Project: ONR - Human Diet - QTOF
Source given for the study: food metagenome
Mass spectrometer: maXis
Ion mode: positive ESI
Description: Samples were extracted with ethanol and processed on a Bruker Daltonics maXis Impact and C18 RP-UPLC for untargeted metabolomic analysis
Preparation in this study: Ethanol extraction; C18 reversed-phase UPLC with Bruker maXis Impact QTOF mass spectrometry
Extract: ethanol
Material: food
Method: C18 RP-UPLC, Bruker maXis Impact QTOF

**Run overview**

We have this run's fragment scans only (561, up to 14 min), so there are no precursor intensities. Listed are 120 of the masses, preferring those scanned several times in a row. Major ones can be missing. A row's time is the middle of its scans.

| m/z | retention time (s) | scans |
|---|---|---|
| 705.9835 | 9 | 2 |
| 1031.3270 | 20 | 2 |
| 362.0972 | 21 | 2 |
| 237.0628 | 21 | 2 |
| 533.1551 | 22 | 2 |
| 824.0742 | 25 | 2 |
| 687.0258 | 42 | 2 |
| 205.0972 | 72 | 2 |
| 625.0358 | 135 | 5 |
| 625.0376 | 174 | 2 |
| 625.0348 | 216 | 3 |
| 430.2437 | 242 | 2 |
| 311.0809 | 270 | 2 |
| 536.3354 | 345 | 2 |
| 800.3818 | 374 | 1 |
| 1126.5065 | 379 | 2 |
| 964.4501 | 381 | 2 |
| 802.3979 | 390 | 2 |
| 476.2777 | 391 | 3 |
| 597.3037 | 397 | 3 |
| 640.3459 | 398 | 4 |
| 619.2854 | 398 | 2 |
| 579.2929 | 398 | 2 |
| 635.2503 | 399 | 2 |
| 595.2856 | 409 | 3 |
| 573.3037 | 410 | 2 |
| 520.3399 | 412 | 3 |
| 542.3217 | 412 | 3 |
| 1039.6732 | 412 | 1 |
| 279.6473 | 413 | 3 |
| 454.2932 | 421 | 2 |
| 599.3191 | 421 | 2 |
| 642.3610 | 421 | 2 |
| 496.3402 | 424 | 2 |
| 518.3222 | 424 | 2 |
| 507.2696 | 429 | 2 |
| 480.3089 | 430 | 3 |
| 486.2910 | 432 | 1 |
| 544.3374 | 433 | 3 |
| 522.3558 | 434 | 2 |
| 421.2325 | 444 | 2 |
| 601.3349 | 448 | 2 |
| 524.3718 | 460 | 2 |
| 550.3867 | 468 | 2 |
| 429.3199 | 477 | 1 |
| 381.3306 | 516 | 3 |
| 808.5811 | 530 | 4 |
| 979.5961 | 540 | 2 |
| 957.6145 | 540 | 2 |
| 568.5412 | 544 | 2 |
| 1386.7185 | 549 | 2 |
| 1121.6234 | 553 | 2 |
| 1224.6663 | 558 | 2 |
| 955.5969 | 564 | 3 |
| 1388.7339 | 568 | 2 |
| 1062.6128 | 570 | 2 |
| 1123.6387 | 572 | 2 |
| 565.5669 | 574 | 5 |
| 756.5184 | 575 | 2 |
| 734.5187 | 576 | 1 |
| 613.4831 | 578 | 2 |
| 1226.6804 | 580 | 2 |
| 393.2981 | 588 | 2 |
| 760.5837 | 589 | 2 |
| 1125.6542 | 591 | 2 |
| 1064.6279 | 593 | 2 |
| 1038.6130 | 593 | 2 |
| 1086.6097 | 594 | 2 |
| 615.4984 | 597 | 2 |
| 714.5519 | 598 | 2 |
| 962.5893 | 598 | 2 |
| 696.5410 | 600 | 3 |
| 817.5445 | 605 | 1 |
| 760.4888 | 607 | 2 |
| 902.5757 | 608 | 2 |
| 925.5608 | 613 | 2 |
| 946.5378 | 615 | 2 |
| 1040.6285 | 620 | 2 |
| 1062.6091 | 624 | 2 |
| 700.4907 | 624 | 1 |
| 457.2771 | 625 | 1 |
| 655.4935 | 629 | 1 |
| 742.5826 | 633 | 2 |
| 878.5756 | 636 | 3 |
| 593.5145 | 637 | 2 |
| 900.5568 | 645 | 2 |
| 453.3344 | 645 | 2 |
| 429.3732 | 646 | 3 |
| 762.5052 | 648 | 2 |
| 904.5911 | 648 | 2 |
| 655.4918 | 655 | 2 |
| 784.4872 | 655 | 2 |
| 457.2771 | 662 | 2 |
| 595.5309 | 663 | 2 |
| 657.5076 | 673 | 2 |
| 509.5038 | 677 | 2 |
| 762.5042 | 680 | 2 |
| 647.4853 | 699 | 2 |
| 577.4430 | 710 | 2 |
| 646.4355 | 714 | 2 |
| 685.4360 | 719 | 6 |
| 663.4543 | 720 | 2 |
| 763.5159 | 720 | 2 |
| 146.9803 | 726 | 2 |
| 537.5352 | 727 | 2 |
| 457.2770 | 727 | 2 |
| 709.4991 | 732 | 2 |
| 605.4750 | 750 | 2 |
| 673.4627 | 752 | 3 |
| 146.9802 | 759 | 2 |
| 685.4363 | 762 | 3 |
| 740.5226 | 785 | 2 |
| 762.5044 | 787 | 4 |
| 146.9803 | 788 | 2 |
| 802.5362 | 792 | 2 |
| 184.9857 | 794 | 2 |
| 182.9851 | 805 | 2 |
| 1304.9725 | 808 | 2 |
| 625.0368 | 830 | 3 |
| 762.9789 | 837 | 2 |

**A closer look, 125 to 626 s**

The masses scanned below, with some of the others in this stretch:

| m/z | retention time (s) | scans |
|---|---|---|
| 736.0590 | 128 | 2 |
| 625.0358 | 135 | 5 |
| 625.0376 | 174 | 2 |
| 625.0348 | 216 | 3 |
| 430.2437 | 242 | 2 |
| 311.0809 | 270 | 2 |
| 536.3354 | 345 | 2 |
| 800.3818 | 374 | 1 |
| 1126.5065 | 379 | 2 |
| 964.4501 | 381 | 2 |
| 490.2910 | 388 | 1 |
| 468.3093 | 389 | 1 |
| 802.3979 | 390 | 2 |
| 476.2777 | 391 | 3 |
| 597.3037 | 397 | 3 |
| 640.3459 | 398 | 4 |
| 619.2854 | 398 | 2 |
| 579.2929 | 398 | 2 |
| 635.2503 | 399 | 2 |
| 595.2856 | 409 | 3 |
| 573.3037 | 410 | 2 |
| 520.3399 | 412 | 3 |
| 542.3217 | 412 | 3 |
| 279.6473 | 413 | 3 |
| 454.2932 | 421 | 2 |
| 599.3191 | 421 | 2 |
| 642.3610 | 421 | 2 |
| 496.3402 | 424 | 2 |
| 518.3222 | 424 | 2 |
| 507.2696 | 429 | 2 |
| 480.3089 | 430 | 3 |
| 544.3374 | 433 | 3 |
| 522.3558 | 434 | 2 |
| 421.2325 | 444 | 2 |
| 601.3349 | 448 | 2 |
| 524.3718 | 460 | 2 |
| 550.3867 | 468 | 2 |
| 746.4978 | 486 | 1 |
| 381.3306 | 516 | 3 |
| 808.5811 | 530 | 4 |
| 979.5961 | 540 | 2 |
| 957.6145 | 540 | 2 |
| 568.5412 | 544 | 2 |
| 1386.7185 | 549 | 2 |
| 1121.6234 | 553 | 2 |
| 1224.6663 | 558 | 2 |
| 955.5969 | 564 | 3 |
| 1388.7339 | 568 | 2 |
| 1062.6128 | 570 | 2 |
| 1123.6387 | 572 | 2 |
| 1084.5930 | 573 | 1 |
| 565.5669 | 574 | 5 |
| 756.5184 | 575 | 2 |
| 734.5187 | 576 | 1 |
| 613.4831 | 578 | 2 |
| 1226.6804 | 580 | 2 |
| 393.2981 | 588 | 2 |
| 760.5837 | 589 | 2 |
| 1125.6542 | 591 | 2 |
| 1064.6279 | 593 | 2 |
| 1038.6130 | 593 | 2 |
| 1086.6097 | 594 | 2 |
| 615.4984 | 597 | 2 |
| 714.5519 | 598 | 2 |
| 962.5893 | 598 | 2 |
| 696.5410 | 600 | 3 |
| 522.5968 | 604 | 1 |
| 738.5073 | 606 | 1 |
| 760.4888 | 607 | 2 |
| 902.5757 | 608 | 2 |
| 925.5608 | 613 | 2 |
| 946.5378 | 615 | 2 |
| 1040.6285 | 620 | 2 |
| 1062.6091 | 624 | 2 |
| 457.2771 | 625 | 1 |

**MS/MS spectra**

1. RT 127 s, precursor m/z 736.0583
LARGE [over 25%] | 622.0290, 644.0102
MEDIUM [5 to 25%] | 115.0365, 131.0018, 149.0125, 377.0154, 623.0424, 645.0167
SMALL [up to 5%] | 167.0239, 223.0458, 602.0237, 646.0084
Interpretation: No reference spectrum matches. Candidate ion formulas, none certain: C20H28NNaO25P+ 0.30.

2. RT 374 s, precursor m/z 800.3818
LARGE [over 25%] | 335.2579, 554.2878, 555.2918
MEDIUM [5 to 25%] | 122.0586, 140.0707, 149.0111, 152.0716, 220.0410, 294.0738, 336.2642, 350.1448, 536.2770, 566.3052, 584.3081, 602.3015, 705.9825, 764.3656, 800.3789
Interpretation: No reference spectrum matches. No confident formula. Low-mass fragments fit 140.0707 C7H10NO2+.

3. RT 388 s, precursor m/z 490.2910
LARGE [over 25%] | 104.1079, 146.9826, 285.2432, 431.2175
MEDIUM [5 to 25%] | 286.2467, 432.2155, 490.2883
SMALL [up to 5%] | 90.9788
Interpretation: Fragments: 431.2175 C19H37NaO7P+, 285.2432 C17H33O3+, 146.9826 C2H5NaO4P+, 104.1079 C5H14NO+. Tentatively the lipid LPC 14:0 (C22H46NO7P, [M+Na]+). Confidence 0.69.

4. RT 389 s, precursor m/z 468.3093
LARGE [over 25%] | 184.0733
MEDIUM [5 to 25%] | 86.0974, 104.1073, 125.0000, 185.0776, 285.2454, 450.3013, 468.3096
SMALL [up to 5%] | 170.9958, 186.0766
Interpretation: Appears at about the same time as scan 3, and together they fit one molecule, C22H46NO7P, as [M+Na]+ there and [M+H]+ here. Fragments: 184.0733 C5H15NO4P+, 104.1073 C5H14NO+. Level 3: LPC 14:0 | C22H46NO7P | [M+H]+. The spectrum gives chain length, not branching or attachment site.

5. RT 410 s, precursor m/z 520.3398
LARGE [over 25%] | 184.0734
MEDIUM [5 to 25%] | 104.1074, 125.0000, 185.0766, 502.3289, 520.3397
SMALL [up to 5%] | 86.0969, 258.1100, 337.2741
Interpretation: Peaks explained: 502.3289 C26H49NO6P+, 184.0734 C5H15NO4P+, 125.0000 C2H6O4P+, 104.1074 C5H14NO+. Level 3: LPC 18:2 | C26H50NO7P | [M+H]+.

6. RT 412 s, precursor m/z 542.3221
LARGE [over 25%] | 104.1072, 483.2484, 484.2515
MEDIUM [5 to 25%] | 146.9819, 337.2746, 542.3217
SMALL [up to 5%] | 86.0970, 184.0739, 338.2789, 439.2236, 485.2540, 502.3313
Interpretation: Elutes with scan 5, and the two masses fit one molecule, C26H50NO7P, as [M+H]+ there and [M+Na]+ here. The ion is then C26H50NNaO7P+.

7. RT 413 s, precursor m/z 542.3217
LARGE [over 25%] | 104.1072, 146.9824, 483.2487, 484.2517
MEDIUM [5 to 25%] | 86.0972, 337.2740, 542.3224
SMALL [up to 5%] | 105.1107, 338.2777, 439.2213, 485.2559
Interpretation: Elutes with scan 5, and the two masses fit one molecule, C26H50NO7P, as [M+H]+ there and [M+Na]+ here. That would make the ion C26H50NNaO7P+.

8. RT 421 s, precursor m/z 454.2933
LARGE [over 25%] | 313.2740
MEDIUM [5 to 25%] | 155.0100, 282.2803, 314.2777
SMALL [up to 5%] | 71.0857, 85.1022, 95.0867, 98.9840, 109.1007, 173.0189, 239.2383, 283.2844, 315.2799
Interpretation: Fragments: 313.2740 C19H37O3+, 282.2803 C18H36NO+, 155.0100 C3H8O5P+, 98.9840 H4O4P+. Lipid: LPE 16:0 (C21H44NO7P, [M+H]+).

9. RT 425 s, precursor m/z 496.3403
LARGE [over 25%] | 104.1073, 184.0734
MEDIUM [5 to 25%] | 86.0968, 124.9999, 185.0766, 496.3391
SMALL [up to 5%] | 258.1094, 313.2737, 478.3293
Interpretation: Fragments: 184.0734 C5H15NO4P+, 104.1073 C5H14NO+. Lipid: LPC 16:0 (C24H50NO7P, [M+H]+).

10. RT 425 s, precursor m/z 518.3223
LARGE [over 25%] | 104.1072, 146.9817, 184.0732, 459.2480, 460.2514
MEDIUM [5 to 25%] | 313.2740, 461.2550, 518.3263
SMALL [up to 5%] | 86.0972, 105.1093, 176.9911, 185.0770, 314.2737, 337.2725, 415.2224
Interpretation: Appears at about the same time as scan 9, and the two masses fit one molecule, C24H50NO7P, as [M+H]+ there and [M+Na]+ here. Fragments: 459.2480 C21H41NaO7P+, 146.9817 C2H5NaO4P+, 104.1072 C5H14NO+. [M+Na]+ of C24H50NO7P. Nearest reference: LPC 16:0; the fit is partial. (lysophosphatidylcholine)

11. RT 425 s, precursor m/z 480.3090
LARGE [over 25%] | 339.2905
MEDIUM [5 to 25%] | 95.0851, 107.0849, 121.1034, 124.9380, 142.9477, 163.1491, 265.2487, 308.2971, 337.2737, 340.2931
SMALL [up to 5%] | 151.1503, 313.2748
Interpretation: lysophosphatidylethanolamine; LPE 18:1; C23H46NO7P; [M+H]+.

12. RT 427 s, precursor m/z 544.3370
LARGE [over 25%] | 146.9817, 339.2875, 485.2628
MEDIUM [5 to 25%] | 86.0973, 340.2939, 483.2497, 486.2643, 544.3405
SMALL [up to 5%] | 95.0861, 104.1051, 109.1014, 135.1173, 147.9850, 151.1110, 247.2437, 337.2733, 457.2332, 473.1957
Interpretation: Fragment formulas: 485.2628 C23H43NaO7P+, 339.2875 C19H40NaO3+, 146.9817 C2H5NaO4P+, 86.0973 C5H12N+. Likely formula C26H52NO7P ([M+Na]+, ion C26H52NNaO7P+). Confidence 0.96. Class: Glycerophospholipids.

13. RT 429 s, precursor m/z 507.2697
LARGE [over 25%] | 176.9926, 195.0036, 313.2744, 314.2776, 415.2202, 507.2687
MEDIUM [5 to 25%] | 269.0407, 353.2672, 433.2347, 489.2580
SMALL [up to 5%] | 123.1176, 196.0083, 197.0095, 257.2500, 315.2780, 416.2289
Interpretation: Fragment formulas: 313.2744 C19H37O3+, 195.0036 C3H9NaO6P+, 176.9926 C3H7NaO5P+. [M+Na]+ of LPG 16:0, C22H45O9P. Confidence 0.91.

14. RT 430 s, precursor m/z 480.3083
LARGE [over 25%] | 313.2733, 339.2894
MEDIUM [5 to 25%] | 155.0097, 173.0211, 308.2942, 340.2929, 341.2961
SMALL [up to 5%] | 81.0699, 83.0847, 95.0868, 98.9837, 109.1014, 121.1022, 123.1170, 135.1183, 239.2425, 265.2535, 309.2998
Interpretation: Assigned product ions: 339.2894 C21H39O3+, 313.2733 C19H37O3+, 308.2942 C20H38NO+, 173.0211 C3H10O6P+, 155.0097 C3H8O5P+, 81.0699 C6H9+. LPE 18:1, C23H46NO7P, [M+H]+; lysophosphatidylethanolamine by its class-specific fragments.

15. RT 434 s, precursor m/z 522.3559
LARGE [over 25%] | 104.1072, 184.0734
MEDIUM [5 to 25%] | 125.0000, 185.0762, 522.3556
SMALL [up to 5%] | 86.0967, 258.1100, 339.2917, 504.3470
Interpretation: Comes out with scan 12, and the two masses fit one molecule, C26H52NO7P, as [M+Na]+ there and [M+H]+ here. Assigned ions: 184.0734 C5H15NO4P+, 104.1072 C5H14NO+. LPC 18:1, C26H52NO7P, [M+H]+; lysophosphatidylcholine by its class-specific fragments.

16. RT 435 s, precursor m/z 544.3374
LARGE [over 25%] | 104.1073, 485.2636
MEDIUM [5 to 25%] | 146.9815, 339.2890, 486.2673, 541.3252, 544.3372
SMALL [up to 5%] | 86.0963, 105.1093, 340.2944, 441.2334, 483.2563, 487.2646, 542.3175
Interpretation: Appears at about the same time as scan 15, and the two masses fit one molecule, C26H52NO7P, as [M+H]+ there and [M+Na]+ here. The precursor loses C3H9N (trimethylamine) to 485.2636. Marker ions: 104.1073 choline. Tentative: LPC 18:1 (C26H52NO7P, [M+Na]+). Compound class: lysophosphatidylcholine.

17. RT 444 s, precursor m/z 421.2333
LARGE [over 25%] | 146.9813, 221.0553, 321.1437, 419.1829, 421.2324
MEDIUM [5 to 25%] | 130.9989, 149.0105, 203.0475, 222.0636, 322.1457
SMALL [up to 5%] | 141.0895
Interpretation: Likely formula C18H39O7P ([M+Na]+, ion C18H39NaO7P+). Confidence 0.96. Class: Organic phosphoric acids and derivatives.
Possible structures for C18H39O7P [M+Na]+ (probability):
  Tri(butoxyethyl)phosphate, CCCCOCCOP(=O)(OCCOCCCC)OCCOCCCC, p=0.17
  something else, p=0.83

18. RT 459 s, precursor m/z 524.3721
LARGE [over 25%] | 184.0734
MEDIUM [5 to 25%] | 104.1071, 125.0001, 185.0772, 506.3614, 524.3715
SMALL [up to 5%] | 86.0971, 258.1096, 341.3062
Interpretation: Assigned ions: 506.3614 C26H53NO6P+, 184.0734 C5H15NO4P+, 125.0001 C2H6O4P+, 104.1071 C5H14NO+. Lipid: LPC 18:0 (C26H54NO7P, [M+H]+).

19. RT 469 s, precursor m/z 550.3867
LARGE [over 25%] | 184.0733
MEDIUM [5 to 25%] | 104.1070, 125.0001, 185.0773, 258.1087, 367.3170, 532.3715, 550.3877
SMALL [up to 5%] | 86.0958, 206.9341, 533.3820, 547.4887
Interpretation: Peaks explained: 184.0733 C5H15NO4P+, 125.0001 C2H6O4P+, 104.1070 C5H14NO+. Fragments are those of a lysophosphatidylcholine. Mass fits LPC 20:1, C28H56NO7P, as [M+H]+.

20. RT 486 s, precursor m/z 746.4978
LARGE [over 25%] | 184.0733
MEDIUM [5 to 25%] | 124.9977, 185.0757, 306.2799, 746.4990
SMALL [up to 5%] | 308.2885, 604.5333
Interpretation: Assigned ions: 306.2799 C20H36NO+, 184.0733 C5H15NO4P+. Likely formula C39H72NO10P ([M+H]+, ion C39H73NO10P+). Confidence 0.83. Class: Glycerophospholipids.

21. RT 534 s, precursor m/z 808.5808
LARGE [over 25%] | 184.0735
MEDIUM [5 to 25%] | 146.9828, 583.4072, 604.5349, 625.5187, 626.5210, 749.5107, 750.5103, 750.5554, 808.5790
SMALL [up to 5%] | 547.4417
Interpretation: Assigned ions: 749.5107 C41H75NaO8P+, 146.9828 C2H5NaO4P+. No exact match. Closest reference: PC 36:1 ([M+Na]+ 810.5983), shifted by -2.0157 (-H2). Ion C44H84NNaO8P+, neutral C44H84NO8P. The formula is firmer than the structure.

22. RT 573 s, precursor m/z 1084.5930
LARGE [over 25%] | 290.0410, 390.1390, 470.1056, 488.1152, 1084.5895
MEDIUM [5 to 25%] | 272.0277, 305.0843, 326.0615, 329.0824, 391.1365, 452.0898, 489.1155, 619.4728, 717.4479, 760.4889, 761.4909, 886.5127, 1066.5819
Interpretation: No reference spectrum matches. No confident formula. Precursor loses H2O to 1066.5819, C12H20O10 to 760.4889.

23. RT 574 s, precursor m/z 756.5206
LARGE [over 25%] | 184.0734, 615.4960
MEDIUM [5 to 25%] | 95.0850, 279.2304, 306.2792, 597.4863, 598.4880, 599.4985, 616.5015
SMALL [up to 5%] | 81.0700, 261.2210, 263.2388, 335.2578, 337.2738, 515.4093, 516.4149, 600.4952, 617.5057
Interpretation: Ion formula probably C41H75NO9P+. Confidence 0.84. Class: Glycerophospholipids. A better scan would help confirm this.

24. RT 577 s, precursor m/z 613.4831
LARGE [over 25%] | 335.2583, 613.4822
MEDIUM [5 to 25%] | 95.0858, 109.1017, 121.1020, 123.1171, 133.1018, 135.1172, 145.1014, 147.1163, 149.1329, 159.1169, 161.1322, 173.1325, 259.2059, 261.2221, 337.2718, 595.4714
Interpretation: Fragment formulas: 335.2583 C21H35O3+, 261.2221 C18H29O+. Composition C39H65O5+; not identified further. Confidence 1.00. Class: Glycerolipids.

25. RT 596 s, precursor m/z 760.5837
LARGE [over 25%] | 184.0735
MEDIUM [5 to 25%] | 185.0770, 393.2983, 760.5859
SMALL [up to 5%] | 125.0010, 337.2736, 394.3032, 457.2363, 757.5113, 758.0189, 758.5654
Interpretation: Fragments are those of a phosphatidylcholine. Mass fits PC 34:1, C42H82NO8P, as [M+H]+.

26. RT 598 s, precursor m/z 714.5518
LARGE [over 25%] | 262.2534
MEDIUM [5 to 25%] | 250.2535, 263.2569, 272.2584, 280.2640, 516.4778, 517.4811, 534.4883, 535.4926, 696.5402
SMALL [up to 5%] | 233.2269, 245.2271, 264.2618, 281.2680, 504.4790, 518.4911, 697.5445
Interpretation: Assigned ions: 534.4883 C34H64NO3+, 516.4778 C34H62NO2+, 280.2640 C18H34NO+, 262.2534 C18H32N+. Tentatively the lipid HexCer 34:2;O3 (C40H75NO9, [M+H]+). Confidence 0.53.

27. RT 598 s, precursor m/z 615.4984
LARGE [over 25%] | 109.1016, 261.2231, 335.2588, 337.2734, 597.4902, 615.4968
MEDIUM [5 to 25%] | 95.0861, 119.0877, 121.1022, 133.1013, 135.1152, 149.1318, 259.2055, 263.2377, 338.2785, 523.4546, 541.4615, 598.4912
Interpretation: Fragment formulas: 597.4902 C39H65O4+, 337.2734 C21H37O3+, 335.2588 C21H35O3+. Ion formula probably C39H67O5+.

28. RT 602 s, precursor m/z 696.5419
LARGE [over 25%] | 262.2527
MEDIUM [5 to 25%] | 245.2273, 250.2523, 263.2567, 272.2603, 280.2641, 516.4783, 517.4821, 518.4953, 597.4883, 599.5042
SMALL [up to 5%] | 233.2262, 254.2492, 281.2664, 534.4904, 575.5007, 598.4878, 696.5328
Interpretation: Appears at about the same time as scan 26, and the two masses fit one molecule, C40H75NO9, as [M+H]+ there and [M+H-H2O]+ here. That would make the ion C40H74NO8+.

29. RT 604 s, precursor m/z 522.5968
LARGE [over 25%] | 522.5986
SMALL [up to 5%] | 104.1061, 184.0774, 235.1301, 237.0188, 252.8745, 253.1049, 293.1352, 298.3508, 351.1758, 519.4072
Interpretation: Ion formula probably C36H76N+. A better scan would help confirm this.

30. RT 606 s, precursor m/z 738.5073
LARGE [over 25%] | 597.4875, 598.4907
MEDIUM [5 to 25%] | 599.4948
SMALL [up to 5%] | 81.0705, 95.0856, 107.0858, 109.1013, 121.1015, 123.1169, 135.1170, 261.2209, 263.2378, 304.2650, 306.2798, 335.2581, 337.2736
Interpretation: Fragment formulas: 263.2378 C18H31O+, 121.1015 C9H13+. Level 3: PE 36:5 | C41H72NO8P | [M+H]+.

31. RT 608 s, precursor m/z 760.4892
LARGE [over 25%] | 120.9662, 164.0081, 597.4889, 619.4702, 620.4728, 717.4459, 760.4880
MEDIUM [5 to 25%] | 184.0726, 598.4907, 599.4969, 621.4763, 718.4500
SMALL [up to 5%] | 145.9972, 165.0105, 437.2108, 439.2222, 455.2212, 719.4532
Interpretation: Appears at about the same time as scan 30, and the two masses fit one molecule, C41H72NO8P, as [M+H]+ there and [M+Na]+ here. The ion is then C41H72NNaO8P+.

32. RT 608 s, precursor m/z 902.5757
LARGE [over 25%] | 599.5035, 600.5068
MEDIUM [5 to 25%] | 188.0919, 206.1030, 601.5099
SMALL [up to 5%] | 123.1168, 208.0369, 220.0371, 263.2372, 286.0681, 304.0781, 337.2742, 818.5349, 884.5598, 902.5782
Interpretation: Fragments: 599.5035 C39H67O4+, 286.0681 C8H17NO8P+, 206.1030 C8H16NO5+, 188.0919 C8H14NO4+. Likely formula C47H84NO13P ([M+H]+, ion C47H85NO13P+). Confidence 0.98. Class: Glycerophospholipids.
Possible structures for C47H84NO13P [M+H]+ (probability):
  CCCCCC=CCC=CCCCCCCCC(=O)OCC(COP(=O)(O)OCCNCC1(O)OCC(O)C(O)C1O)OC(=O)CCCCCCCC=CCC=CCCCCC (in silico), p=0.22
  something else, p=0.78

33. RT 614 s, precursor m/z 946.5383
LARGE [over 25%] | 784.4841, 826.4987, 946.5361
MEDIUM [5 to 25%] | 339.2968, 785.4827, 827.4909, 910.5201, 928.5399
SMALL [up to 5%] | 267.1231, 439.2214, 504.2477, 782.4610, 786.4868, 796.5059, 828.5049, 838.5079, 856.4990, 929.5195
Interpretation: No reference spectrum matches. No confident formula. Precursor loses 2 H2O to 910.5201, C6H10O5 to 784.4841.

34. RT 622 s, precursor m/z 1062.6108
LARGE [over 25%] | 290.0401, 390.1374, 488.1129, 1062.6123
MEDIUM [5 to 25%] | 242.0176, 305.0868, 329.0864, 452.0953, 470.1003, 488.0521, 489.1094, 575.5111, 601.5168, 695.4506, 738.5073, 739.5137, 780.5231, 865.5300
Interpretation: Likely formula C51H94NO18P ([M+Na]+, ion C51H94NNaO18P+). Another ion of the same compound would help confirm this. Confidence 0.76.

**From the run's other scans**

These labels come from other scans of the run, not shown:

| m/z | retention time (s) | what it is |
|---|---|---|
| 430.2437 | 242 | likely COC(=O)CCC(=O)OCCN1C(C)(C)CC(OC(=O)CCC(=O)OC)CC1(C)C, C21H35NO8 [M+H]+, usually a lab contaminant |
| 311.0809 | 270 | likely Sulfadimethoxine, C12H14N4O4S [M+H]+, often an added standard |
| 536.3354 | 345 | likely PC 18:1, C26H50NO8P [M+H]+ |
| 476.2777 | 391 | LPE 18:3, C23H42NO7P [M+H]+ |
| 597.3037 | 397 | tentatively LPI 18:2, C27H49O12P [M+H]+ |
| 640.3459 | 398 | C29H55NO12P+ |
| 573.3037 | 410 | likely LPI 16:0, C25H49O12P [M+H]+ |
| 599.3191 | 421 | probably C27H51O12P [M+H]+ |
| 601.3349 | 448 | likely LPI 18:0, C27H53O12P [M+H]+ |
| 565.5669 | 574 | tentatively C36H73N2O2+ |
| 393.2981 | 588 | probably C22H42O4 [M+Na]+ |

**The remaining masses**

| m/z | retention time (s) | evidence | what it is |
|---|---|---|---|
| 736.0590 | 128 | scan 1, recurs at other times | unknown (perhaps background, or a peak's tail) |
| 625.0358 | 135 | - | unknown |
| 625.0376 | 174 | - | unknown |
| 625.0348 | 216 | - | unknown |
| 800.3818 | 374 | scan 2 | unknown |
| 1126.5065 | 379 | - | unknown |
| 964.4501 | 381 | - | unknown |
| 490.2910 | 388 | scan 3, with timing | probably [M+Na]+ of the molecule that gives 468.3093 (LPC 14:0) |
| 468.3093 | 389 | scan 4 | LPC 14:0, C22H46NO7P [M+H]+ |
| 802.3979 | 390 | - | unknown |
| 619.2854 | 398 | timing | probably [M+Na]+ of the molecule that gives 597.3037 (tentatively LPI 18:2) |
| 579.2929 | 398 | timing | probably [M+H-H2O]+ of the molecule that gives 597.3037 (tentatively LPI 18:2) |
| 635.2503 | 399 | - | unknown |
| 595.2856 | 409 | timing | probably [M+Na]+ of the molecule that gives 573.3037 (likely LPI 16:0) |
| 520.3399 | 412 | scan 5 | LPC 18:2, C26H50NO7P [M+H]+ |
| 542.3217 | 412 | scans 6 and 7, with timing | probably [M+Na]+ of the molecule that gives 520.3399 (LPC 18:2) |
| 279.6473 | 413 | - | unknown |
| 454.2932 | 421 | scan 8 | LPE 16:0, C21H44NO7P [M+H]+ |
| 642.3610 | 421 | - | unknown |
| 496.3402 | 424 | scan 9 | LPC 16:0, C24H50NO7P [M+H]+ |
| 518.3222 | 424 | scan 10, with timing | probably [M+Na]+ of the molecule that gives 496.3402 (LPC 16:0) |
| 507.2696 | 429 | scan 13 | LPG 16:0, C22H45O9P [M+Na]+ |
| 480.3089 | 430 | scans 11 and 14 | LPE 18:1, C23H46NO7P [M+H]+ |
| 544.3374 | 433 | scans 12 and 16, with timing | probably [M+Na]+ of the molecule that gives 522.3558 (LPC 18:1) |
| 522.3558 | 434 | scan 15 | LPC 18:1, C26H52NO7P [M+H]+ |
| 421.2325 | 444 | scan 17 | probably C18H39O7P [M+Na]+ |
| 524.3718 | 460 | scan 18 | LPC 18:0, C26H54NO7P [M+H]+ |
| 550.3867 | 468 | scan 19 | LPC 20:1, C28H56NO7P [M+H]+ |
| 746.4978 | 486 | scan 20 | probably C39H72NO10P [M+H]+ |
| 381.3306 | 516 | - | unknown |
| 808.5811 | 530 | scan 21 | probably C44H84NO8P [M+Na]+ |
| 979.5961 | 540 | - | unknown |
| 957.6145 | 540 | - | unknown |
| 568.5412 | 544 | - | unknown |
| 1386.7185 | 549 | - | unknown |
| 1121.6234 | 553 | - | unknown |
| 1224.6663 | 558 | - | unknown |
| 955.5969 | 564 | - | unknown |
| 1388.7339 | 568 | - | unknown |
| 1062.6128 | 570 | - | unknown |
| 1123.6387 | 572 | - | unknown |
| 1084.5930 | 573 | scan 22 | unknown |
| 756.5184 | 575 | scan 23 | tentatively C41H75NO9P+ |
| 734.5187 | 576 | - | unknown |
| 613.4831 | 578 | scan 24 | C39H65O5+ |
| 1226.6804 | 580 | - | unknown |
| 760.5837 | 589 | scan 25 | PC 34:1, C42H82NO8P [M+H]+ |
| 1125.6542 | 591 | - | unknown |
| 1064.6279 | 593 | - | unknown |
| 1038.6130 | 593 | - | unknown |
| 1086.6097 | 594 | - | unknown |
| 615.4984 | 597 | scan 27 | tentatively C39H67O5+ |
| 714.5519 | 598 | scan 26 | tentatively HexCer 34:2;O3, C40H75NO9 [M+H]+ |
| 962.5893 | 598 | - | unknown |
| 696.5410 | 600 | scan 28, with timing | probably [M+H-H2O]+ of the molecule that gives 714.5519 (tentatively HexCer 34:2;O3) |
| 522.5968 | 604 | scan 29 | tentatively C36H76N+ |
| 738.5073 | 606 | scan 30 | PE 36:5, C41H72NO8P [M+H]+ |
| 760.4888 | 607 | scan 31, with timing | probably [M+Na]+ of the molecule that gives 738.5073 (PE 36:5) |
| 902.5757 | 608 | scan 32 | probably C47H84NO13P [M+H]+ |
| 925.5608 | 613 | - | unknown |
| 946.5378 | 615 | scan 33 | unknown |
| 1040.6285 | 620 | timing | probably [M+H]+ of the molecule that gives 1062.6091 (C51H94NO18P) |
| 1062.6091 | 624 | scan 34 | probably C51H94NO18P [M+Na]+ |
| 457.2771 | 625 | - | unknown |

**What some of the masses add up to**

- At 389 s, 2 masses probably come from one molecule, LPC 14:0 (C22H46NO7P): 468.3093 [M+H]+ and 490.2910 [M+Na]+.
- At 397 s, 3 masses probably come from one molecule, tentatively LPI 18:2 (C27H49O12P): 597.3037 [M+H]+, 619.2854 [M+Na]+ and 579.2929 [M+H-H2O]+.
- At 410 s, 2 masses probably come from one molecule, likely LPI 16:0 (C25H49O12P): 573.3037 [M+H]+ and 595.2856 [M+Na]+.
- At 412 s, 2 masses probably come from one molecule, LPC 18:2 (C26H50NO7P): 520.3399 [M+H]+ and 542.3217 [M+Na]+.
- At 424 s, 2 masses probably come from one molecule, LPC 16:0 (C24H50NO7P): 496.3402 [M+H]+ and 518.3222 [M+Na]+.
- At 434 s, 2 masses probably come from one molecule, LPC 18:1 (C26H52NO7P): 522.3558 [M+H]+ and 544.3374 [M+Na]+.
- At 598 s, 2 masses probably come from one molecule, tentatively HexCer 34:2;O3 (C40H75NO9): 714.5519 [M+H]+ and 696.5410 [M+H-H2O]+.
- At 606 s, 2 masses probably come from one molecule, PE 36:5 (C41H72NO8P): 738.5073 [M+H]+ and 760.4888 [M+Na]+.
- At 624 s, 2 masses probably come from one molecule, C51H94NO18P: 1062.6091 [M+Na]+ and 1040.6285 [M+H]+.